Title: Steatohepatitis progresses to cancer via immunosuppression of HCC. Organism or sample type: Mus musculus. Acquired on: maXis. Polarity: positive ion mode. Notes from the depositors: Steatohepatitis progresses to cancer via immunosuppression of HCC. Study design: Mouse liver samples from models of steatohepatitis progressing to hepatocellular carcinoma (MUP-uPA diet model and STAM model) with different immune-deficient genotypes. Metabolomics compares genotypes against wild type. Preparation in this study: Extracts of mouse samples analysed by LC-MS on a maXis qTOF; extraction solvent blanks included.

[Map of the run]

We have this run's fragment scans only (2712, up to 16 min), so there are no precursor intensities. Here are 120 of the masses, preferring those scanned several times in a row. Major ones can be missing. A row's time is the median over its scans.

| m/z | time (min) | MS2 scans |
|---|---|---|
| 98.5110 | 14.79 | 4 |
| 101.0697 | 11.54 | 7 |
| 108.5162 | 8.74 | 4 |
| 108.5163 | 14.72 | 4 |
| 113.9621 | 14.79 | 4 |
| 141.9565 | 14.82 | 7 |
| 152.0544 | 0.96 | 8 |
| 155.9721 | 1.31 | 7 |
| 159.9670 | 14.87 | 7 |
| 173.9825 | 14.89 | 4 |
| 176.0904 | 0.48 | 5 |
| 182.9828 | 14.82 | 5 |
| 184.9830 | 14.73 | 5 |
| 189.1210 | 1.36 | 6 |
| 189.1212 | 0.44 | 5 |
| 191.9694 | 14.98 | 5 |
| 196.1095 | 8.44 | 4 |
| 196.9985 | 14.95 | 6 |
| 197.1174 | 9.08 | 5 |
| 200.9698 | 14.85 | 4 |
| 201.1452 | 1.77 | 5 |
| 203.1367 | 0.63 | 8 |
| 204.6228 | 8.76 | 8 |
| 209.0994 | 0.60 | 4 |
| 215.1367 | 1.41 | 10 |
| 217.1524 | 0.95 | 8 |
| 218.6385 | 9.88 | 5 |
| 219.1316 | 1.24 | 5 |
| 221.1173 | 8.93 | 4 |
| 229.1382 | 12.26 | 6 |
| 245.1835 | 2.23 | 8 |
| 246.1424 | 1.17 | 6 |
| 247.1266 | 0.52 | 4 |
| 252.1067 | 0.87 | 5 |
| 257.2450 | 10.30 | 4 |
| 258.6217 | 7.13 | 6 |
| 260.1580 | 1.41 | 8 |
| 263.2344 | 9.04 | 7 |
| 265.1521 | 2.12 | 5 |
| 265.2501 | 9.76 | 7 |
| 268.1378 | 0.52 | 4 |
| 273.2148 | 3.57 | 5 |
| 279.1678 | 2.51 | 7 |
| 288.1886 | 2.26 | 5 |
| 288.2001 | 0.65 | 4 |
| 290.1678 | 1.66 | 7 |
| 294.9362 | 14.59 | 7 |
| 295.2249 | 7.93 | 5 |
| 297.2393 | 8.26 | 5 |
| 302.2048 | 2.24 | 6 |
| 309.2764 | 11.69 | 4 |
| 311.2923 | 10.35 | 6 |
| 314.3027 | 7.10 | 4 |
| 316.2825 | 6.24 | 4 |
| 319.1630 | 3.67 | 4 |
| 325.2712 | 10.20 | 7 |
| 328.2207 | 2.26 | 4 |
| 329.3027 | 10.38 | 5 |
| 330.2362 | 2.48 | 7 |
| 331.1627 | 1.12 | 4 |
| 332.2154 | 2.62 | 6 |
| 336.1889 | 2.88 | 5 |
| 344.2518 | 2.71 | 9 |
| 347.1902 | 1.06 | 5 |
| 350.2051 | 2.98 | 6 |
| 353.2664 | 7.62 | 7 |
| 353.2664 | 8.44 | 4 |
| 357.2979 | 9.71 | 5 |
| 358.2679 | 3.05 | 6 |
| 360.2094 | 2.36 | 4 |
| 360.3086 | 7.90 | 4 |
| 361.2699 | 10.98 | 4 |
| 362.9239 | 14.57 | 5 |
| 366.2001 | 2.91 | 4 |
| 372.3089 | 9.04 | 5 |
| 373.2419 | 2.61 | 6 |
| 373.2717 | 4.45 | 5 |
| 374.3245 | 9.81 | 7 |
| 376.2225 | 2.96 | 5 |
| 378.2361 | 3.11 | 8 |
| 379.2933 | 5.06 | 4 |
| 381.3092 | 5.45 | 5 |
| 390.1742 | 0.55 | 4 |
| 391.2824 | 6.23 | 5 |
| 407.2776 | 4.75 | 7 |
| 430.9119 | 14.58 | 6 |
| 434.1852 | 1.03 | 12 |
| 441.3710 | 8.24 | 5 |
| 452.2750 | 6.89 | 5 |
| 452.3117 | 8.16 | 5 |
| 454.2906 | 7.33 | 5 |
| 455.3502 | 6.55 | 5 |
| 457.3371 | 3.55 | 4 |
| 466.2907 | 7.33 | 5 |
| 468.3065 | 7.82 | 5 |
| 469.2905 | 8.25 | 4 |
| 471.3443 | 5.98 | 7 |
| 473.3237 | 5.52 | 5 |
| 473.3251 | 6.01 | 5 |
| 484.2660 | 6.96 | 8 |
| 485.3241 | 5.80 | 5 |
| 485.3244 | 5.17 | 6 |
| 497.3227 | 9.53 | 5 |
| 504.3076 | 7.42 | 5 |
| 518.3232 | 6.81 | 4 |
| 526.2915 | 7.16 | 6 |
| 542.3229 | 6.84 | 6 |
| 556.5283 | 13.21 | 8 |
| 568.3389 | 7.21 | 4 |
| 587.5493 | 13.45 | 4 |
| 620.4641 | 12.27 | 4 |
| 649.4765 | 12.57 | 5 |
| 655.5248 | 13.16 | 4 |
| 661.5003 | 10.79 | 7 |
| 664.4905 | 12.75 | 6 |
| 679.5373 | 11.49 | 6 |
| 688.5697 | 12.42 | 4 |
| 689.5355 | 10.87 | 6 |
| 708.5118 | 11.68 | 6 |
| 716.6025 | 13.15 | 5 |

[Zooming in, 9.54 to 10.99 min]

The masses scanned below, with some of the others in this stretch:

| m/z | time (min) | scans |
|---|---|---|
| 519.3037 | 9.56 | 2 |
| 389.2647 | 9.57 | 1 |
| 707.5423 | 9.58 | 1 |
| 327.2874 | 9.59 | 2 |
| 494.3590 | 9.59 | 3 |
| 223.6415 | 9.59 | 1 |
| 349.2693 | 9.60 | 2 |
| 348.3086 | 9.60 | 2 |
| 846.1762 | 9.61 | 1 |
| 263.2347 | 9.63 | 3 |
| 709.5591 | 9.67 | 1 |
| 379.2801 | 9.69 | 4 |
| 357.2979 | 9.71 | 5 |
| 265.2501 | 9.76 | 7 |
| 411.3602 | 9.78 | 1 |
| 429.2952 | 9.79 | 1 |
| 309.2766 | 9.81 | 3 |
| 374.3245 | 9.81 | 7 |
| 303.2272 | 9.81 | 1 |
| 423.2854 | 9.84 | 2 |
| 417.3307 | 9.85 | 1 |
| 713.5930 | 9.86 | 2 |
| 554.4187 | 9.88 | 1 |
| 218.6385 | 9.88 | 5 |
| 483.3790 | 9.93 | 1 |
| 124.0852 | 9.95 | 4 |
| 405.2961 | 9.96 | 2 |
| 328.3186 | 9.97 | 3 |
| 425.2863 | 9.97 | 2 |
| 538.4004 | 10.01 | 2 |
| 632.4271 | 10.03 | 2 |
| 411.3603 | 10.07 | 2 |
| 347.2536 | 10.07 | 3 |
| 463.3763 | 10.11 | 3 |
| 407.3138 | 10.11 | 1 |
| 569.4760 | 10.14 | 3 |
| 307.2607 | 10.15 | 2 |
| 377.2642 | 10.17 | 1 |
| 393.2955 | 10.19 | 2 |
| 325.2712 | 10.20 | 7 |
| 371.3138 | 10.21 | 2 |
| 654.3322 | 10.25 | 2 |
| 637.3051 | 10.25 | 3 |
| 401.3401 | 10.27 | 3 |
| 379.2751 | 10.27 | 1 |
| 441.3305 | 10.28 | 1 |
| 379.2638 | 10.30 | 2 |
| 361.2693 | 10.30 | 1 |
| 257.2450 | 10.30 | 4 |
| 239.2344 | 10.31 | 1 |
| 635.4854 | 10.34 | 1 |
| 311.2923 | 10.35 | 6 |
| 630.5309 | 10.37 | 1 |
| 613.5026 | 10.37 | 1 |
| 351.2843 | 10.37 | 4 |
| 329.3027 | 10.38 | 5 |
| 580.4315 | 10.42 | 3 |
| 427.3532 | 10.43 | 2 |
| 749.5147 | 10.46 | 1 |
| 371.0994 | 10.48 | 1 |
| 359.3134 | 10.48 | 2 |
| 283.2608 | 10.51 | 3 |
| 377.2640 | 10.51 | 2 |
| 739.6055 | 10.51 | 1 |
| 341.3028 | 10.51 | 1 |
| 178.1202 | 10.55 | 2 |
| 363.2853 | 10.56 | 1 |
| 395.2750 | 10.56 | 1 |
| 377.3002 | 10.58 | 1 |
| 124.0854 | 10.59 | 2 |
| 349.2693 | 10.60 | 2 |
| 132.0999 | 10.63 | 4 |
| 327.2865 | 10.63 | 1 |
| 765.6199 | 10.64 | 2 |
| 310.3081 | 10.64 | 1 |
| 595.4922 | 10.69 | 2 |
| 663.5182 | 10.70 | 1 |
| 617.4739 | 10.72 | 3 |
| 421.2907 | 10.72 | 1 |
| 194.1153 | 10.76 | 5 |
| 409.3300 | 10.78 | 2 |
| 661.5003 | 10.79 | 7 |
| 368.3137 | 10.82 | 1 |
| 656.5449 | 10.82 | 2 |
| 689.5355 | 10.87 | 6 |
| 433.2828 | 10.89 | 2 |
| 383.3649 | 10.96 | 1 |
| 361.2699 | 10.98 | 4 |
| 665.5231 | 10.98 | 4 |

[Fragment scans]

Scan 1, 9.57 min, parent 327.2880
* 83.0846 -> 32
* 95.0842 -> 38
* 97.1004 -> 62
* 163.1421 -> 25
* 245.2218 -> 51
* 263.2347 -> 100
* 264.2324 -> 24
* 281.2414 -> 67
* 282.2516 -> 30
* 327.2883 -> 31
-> Composition C20H39O3+; not identified further. Class: Fatty Acyls.
Fragment ions: 83.0846 C6H11+; 95.0842 C7H11+; 97.1004 C7H13+; 245.2218 C18H29+; 263.2347 C18H31O+; 327.2883 precursor

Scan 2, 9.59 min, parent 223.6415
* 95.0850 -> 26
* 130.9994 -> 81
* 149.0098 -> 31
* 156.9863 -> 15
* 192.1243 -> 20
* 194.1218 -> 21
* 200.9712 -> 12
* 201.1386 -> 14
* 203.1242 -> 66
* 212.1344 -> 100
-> Formula: undetermined. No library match.

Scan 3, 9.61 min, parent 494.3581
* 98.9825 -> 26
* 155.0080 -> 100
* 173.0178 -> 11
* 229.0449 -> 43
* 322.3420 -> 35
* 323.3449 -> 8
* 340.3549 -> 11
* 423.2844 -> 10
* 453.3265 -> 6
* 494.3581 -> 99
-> A weak lead: LPE O-20:1, C25H52NO6P, [M+H]+.
Fragment ions: 98.9825 H4O4P+; 155.0080 C3H8O5P+; 173.0178 C3H10O6P+; 322.3420 C22H44N+; 340.3549 C22H46NO+; 423.2844 C21H44O6P+ (loss of C4H9N); 453.3265 C23H50O6P+ (loss of C2H3N); 494.3581 precursor

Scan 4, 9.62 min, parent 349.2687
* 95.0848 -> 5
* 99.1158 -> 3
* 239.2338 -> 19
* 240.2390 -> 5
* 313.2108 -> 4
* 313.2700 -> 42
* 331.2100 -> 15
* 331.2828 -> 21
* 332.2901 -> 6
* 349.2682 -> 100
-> Composition C20H38NaO3+; not identified further. Another ion of the same compound would help confirm this.
Fragment ions: 95.0848 C7H11+; 99.1158 C7H15+; 239.2338 C16H31O+; 313.2700 C19H37O3+ (loss of CHNa); 349.2682 precursor

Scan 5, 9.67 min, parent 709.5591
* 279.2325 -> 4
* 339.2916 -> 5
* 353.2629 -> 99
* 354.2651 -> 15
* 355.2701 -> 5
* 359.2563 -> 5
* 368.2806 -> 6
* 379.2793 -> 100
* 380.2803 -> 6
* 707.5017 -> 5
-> Tentative composition C42H77O8+. Another ion of the same compound would help confirm this.
Fragment ions: 353.2629 C21H37O4+; 359.2563 C23H35O3+; 379.2793 C23H39O4+

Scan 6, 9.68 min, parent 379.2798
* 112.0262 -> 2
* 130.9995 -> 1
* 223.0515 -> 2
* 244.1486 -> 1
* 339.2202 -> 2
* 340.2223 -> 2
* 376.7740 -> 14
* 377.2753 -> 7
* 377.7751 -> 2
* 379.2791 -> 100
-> Tentative composition C21H40NaO4+.

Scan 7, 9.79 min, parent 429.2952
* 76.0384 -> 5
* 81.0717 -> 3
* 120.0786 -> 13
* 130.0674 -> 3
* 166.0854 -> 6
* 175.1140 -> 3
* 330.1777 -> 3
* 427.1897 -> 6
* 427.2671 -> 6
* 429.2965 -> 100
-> By mass alone: 76.0384 C2H6NO2+. Formula: undetermined. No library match.

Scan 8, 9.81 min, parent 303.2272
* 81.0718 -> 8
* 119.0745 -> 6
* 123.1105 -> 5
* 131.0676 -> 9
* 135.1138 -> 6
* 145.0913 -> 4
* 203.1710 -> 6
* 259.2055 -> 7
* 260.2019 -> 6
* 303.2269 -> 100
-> Tentative composition C18H32NaO2+. This scan alone may not settle the call.

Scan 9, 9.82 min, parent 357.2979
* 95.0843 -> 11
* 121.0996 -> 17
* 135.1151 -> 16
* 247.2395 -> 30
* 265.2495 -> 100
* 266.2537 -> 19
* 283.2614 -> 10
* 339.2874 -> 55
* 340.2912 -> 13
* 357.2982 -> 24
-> C21H40O4, seen as [M+H]+: MG 18:1. Double-bond position and branching are not determined.
Fragment ions: 95.0843 C7H11+; 121.0996 C9H13+; 135.1151 C10H15+; 247.2395 C18H31+; 265.2495 C18H33O+ (loss of C3H8O3); 283.2614 C18H35O2+ (loss of C3H6O2); 339.2874 C21H39O3+ (loss of H2O); 357.2982 precursor

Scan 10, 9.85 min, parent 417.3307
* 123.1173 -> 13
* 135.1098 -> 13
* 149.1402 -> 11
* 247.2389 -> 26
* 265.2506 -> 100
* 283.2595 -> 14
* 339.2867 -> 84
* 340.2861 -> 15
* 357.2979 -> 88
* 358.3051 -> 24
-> Formula candidates: C22H45N2O5+, score 0.20. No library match.

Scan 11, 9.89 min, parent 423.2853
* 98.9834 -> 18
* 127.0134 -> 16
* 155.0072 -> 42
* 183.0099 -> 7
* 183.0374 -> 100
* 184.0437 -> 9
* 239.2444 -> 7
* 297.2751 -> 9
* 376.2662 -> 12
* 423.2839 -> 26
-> Tentative composition C21H44O6P+. This scan alone may not settle the call.

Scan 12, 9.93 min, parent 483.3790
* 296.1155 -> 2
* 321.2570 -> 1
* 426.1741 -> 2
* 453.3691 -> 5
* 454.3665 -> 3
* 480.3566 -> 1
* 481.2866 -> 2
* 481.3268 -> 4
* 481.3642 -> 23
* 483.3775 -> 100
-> Tentative composition C30H52NaO3+. This scan alone may not settle the call.

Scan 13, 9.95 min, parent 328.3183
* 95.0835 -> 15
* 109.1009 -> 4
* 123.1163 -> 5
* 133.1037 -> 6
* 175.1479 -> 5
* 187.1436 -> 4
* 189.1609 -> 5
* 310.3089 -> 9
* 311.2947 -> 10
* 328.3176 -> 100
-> Composition C20H42NO2+; not identified further.
Fragment ions: 95.0835 C7H11+; 109.1009 C8H13+; 123.1163 C9H15+; 175.1479 C13H19+; 310.3089 C20H40NO+ (loss of H2O); 311.2947 C20H39O2+ (loss of NH3); 328.3176 precursor
Possible structures for C20H41NO2 [M+H]+ (probability): NAE 18:0, CCCCCCCCCCCCCCCCCC(=O)NCCO: 0.26; not listed: 0.74

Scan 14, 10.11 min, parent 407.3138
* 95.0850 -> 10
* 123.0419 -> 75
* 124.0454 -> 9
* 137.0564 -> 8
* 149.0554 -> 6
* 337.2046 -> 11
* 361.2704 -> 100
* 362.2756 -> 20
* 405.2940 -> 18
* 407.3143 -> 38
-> Likely formula C25H42O4 ([M+H]+, ion C25H43O4+).
Fragment ions: 95.0850 C7H11+; 123.0419 C7H7O2+; 361.2704 C23H37O3+ (loss of C2H6O); 407.3143 precursor

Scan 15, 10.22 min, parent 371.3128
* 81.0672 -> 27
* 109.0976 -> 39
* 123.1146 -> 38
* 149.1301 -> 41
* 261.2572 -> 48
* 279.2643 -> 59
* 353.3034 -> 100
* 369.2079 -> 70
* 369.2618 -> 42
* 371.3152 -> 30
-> Tentative composition C22H43O4+.

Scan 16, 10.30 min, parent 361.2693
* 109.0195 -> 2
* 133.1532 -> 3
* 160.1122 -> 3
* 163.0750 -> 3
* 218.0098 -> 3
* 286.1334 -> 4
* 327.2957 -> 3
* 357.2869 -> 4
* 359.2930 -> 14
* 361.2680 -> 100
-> Tentative composition C21H38NaO3+. Another ion of the same compound would help confirm this.

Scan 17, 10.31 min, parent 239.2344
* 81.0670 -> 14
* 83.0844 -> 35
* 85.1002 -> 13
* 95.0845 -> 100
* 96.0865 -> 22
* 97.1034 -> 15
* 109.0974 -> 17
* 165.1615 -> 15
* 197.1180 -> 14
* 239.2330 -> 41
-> Likely formula C16H32O2 ([M+H-H2O]+, ion C16H31O+). Class: Fatty Acyls. This scan alone may not settle the call.
Fragment ions: 83.0844 C6H11+; 85.1002 C6H13+; 95.0845 C7H11+; 165.1615 C12H21+ (loss of C4H10O); 239.2330 precursor

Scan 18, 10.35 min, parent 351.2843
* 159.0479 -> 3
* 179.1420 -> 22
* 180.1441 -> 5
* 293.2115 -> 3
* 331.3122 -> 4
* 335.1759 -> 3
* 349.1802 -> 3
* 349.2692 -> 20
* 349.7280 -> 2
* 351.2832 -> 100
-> Tentative composition C20H40NaO3+. Another ion of the same compound would help confirm this.

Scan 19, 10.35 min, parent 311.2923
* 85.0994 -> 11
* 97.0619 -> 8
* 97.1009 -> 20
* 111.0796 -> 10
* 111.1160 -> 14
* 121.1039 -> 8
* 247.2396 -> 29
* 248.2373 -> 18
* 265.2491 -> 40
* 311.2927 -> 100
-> Likely formula C20H38O2 ([M+H]+, ion C20H39O2+).
Fragment ions: 85.0994 C6H13+; 97.1009 C7H13+; 111.0796 C7H11O+; 111.1160 C8H15+; 247.2396 C18H31+; 265.2491 C18H33O+ (loss of C2H6O); 311.2927 precursor

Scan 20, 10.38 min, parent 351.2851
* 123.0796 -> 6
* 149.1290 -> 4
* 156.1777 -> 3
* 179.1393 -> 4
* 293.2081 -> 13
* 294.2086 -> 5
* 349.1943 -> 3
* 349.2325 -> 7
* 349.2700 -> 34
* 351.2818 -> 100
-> Composition C20H40NaO3+; not identified further. Another ion of the same compound would help confirm this.

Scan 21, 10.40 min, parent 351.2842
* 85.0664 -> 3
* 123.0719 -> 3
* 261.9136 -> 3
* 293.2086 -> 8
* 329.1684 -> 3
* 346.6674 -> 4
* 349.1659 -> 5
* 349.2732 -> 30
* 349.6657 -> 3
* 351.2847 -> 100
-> Composition C20H40NaO3+; not identified further. Another ion of the same compound would help confirm this.

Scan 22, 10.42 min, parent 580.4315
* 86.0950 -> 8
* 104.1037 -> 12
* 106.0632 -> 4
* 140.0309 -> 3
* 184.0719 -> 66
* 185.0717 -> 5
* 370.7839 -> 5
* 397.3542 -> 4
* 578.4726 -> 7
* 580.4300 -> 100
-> Likely formula C30H62NO7P ([M+H]+, ion C30H63NO7P+).
Fragment ions: 86.0950 C5H12N+; 106.0632 C7H8N+; 184.0719 C5H15NO4P+; 580.4300 precursor

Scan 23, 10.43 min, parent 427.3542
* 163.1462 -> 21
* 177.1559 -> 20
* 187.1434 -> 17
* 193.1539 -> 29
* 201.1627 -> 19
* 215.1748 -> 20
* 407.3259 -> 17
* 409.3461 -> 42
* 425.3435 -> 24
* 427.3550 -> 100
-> Composition C29H47O2+; not identified further.

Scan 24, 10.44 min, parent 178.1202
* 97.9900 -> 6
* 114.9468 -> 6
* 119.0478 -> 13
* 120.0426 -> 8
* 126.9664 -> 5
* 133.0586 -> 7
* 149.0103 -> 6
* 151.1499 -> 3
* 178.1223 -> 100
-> Composition C11H16NO+; not identified further. This scan alone may not settle the call.

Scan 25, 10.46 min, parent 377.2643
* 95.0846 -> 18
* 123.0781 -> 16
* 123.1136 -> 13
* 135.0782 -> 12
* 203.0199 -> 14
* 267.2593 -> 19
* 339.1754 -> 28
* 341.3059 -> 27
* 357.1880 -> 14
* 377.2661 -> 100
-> Formula: undetermined. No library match.

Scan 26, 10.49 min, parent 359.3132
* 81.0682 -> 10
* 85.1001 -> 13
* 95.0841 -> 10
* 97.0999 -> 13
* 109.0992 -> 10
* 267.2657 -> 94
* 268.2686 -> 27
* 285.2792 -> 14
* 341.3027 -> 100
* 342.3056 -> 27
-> Composition C21H43O4+; not identified further.
Fragment ions: 81.0682 C6H9+; 85.1001 C6H13+; 95.0841 C7H11+; 97.0999 C7H13+; 109.0992 C8H13+; 267.2657 C18H35O+ (loss of C3H8O3); 341.3027 C21H41O3+ (loss of H2O)

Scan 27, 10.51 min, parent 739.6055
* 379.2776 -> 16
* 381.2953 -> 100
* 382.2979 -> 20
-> Composition C42H84NaO8+; not identified further.

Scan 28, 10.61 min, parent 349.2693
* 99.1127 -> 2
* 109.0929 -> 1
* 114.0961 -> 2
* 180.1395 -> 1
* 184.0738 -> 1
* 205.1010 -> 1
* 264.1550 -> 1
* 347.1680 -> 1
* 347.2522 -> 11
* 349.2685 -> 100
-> Tentative composition C22H37O3+. This scan alone may not settle the call.

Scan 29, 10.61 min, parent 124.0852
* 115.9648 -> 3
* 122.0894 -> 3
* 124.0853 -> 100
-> Tentative composition C6H10N3+. This scan alone may not settle the call.

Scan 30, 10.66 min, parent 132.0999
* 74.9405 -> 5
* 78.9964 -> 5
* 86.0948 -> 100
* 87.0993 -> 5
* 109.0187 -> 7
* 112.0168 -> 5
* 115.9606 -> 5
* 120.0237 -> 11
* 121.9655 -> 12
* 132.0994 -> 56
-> Tentatively Leucine, CC(C)CC(N)C(=O)O or a related isomer (C6H13NO2, [M+H]+).
Fragment ions: 86.0948 C5H12N+ (loss of CH2O2); 132.0994 precursor

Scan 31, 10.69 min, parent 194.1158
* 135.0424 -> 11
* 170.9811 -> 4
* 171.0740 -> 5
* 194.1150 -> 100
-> Tentative composition C11H16NO2+.
Fragment ions: 135.0424 C8H7O2+ (loss of C3H9N); 194.1150 precursor

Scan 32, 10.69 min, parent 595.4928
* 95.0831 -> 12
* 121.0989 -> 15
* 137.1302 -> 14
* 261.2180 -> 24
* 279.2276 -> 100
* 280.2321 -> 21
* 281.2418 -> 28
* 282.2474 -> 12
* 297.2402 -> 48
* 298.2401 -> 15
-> Likely formula C36H66O6 ([M+H]+, ion C36H67O6+).
Fragment ions: 95.0831 C7H11+; 121.0989 C9H13+; 137.1302 C10H17+; 261.2180 C18H29O+; 279.2276 C18H31O2+; 297.2402 C18H33O3+
Possible structures for C36H66O6 [M+H]+ (probability): CCCCCCC(O)CC1OC1CCCCCCCC(=O)OC(CC=CCCCCCCCC(=O)O)CCCCCC: 0.07; not listed: 0.93

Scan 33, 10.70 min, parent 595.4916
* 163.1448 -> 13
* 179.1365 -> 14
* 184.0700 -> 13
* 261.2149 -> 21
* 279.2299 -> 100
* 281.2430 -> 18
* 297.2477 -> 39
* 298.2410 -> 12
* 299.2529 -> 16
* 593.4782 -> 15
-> Composition C36H67O6+; not identified further.
Fragment ions: 279.2299 C18H31O2+; 281.2430 C18H33O2+; 299.2529 C18H35O3+

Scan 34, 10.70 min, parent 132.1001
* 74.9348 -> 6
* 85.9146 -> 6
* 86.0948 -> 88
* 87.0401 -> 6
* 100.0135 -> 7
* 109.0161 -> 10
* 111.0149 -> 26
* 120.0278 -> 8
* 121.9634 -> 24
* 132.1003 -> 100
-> Likely formula C6H13NO2 ([M+H]+, ion C6H14NO2+).
Fragment ions: 86.0948 C5H12N+ (loss of CH2O2); 132.1003 precursor
Possible structures for C6H13NO2 [M+H]+ (probability): Leucine, CC(C)CC(N)C(=O)O: 0.14; Isoleucine, CCC(C)C(N)C(=O)O: 0.06; not listed: 0.80

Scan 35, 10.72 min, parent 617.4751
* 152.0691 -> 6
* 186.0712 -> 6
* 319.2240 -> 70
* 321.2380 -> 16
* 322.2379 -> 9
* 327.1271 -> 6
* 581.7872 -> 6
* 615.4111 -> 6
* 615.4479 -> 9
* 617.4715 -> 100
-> Elutes with scan 32, and the two masses fit one molecule, C36H66O6, as [M+H]+ there and [M+Na]+ here. So this ion is probably C36H66NaO6+.

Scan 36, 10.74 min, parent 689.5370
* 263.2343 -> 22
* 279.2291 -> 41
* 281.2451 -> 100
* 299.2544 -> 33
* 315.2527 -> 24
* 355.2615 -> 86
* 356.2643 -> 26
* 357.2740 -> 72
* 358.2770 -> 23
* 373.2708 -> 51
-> Tentative composition C42H73O7+. This scan alone may not settle the call.
Fragment ions: 263.2343 C18H31O+; 279.2291 C18H31O2+; 281.2451 C18H33O2+; 299.2544 C18H35O3+; 315.2527 C18H35O4+; 355.2615 C24H35O2+; 357.2740 C24H37O2+; 373.2708 C24H37O3+

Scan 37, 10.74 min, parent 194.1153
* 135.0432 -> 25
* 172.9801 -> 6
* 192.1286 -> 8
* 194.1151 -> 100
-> Composition C11H16NO2+; not identified further. This scan alone may not settle the call.
Fragment ions: 135.0432 C8H7O2+ (loss of C3H9N); 194.1151 precursor

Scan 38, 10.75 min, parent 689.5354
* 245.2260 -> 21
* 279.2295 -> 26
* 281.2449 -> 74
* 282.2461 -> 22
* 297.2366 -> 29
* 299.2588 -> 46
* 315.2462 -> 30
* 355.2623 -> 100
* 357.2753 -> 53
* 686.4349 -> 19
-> Tentative composition C42H73O7+. This scan alone may not settle the call.
Fragment ions: 245.2260 C18H29+; 279.2295 C18H31O2+; 281.2449 C18H33O2+; 355.2623 C24H35O2+; 357.2753 C24H37O2+

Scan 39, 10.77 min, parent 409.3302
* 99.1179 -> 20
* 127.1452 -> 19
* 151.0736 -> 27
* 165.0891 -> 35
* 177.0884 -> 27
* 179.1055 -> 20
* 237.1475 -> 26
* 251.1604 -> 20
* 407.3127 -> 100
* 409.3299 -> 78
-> Tentative composition C25H45O4+.

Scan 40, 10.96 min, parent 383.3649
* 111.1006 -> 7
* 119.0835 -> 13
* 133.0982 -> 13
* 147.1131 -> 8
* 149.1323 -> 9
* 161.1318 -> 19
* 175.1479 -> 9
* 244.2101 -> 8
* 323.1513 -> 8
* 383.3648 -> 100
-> Tentative composition C28H47+. This scan alone may not settle the call.

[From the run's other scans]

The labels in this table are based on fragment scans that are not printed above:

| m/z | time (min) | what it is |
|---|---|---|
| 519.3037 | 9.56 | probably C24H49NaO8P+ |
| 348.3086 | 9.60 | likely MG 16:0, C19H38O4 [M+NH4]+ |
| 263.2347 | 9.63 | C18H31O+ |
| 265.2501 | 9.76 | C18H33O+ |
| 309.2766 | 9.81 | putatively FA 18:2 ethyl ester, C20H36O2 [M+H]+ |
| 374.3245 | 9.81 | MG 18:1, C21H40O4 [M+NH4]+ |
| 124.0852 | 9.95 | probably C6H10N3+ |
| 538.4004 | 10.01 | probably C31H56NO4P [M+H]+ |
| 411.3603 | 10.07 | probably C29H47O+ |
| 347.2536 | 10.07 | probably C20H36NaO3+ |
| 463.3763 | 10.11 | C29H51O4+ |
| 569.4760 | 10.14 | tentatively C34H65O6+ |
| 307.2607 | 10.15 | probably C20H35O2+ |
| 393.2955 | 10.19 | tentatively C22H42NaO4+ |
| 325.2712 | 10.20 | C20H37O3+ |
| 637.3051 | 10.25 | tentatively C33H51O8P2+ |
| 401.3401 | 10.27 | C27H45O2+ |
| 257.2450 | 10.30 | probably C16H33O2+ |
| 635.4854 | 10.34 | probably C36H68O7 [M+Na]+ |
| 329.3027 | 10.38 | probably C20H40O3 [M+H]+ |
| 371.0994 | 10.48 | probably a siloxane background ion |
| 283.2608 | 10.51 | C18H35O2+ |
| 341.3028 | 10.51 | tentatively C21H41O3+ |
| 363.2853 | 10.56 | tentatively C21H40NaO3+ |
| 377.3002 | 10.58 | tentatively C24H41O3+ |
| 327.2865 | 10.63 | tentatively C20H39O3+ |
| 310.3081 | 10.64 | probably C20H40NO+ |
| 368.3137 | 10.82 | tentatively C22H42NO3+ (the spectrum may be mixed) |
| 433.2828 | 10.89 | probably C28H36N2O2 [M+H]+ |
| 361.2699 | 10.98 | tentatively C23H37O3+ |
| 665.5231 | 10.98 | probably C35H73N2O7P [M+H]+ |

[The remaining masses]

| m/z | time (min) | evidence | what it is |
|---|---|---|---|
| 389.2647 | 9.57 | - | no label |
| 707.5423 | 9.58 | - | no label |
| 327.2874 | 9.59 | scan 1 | C20H39O3+ |
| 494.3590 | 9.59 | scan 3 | tentatively LPE O-20:1, C25H52NO6P [M+H]+ |
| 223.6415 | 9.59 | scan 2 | no label |
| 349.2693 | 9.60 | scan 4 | probably C20H38NaO3+ |
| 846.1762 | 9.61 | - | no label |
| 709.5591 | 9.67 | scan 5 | tentatively C42H77O8+ |
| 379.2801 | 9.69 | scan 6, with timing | probably [M+Na]+ of the molecule that gives 357.2979 (putatively MG 18:1) |
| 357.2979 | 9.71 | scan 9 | putatively MG 18:1, C21H40O4 [M+H]+ |
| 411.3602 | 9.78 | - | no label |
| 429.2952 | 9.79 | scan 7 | no label |
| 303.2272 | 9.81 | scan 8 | tentatively C18H32NaO2+ |
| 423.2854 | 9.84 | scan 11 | tentatively C21H44O6P+ |
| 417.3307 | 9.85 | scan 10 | no label |
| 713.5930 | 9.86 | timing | probably [2M+H]+ of the molecule that gives 374.3245 (MG 18:1) |
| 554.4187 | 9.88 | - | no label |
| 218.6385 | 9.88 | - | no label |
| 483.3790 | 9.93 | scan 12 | tentatively C30H52NaO3+ |
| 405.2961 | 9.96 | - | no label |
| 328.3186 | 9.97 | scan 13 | C20H42NO2+ |
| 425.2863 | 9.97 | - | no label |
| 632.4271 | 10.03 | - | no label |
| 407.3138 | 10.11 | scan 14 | probably C25H42O4 [M+H]+ |
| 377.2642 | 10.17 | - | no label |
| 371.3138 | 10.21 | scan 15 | tentatively C22H43O4+ |
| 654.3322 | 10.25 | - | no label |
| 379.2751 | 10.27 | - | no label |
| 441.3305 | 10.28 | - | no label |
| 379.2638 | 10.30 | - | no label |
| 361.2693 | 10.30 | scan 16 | tentatively C21H38NaO3+ |
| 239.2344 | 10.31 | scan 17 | probably C16H32O2 [M+H-H2O]+ |
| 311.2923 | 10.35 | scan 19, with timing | probably [M+H-H2O]+ of the molecule that gives 329.3027 (C20H40O3) |
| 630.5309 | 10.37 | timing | probably [M+NH4]+ of the molecule that gives 635.4854 (C36H68O7) |
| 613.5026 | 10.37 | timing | probably [M+H]+ of the molecule that gives 635.4854 (C36H68O7) |
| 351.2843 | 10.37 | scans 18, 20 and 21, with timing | probably [M+Na]+ of the molecule that gives 329.3027 (C20H40O3) |
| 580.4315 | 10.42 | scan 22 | probably C30H62NO7P [M+H]+ |
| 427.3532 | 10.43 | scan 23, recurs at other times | probably C29H47O2+ (perhaps background, or a peak's tail) |
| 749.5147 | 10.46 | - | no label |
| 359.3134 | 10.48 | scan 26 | C21H43O4+ |
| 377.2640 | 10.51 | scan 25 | no label |
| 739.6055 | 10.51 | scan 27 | C42H84NaO8+ |
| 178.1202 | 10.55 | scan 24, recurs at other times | probably C11H16NO+ (perhaps background, or a peak's tail) |
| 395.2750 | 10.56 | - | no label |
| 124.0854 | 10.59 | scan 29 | tentatively C6H10N3+ |
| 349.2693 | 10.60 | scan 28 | tentatively C22H37O3+ |
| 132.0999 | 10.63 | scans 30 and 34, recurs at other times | tentatively Leucine or an isomer, C6H13NO2 [M+H]+ (perhaps background, or a peak's tail) |
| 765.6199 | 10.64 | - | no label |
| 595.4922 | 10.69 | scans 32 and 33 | probably C36H66O6 [M+H]+ |
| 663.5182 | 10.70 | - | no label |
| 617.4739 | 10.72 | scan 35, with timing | probably [M+Na]+ of the molecule that gives 595.4922 (C36H66O6) |
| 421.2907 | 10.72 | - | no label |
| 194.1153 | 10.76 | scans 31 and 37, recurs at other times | tentatively C11H16NO2+ (perhaps background, or a peak's tail) |
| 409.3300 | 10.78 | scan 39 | tentatively C25H45O4+ |
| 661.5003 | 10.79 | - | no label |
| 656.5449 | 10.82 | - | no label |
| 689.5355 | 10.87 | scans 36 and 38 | tentatively C42H73O7+ |
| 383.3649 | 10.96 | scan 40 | tentatively C28H47+ |

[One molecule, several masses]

- At 9.71 min, 2 masses probably come from one molecule, putatively MG 18:1 (C21H40O4): 357.2979 [M+H]+ and 379.2801 [M+Na]+.
- At 9.81 min, 2 masses probably come from one molecule, MG 18:1 (C21H40O4): 374.3245 [M+NH4]+ and 713.5930 [2M+H]+.
- At 10.34 min, 3 masses probably come from one molecule, C36H68O7: 635.4854 [M+Na]+, 613.5026 [M+H]+ and 630.5309 [M+NH4]+.
- At 10.38 min, 3 masses probably come from one molecule, C20H40O3: 329.3027 [M+H]+, 351.2843 [M+Na]+ and 311.2923 [M+H-H2O]+.
- At 10.69 min, 2 masses probably come from one molecule, C36H66O6: 595.4922 [M+H]+ and 617.4739 [M+Na]+.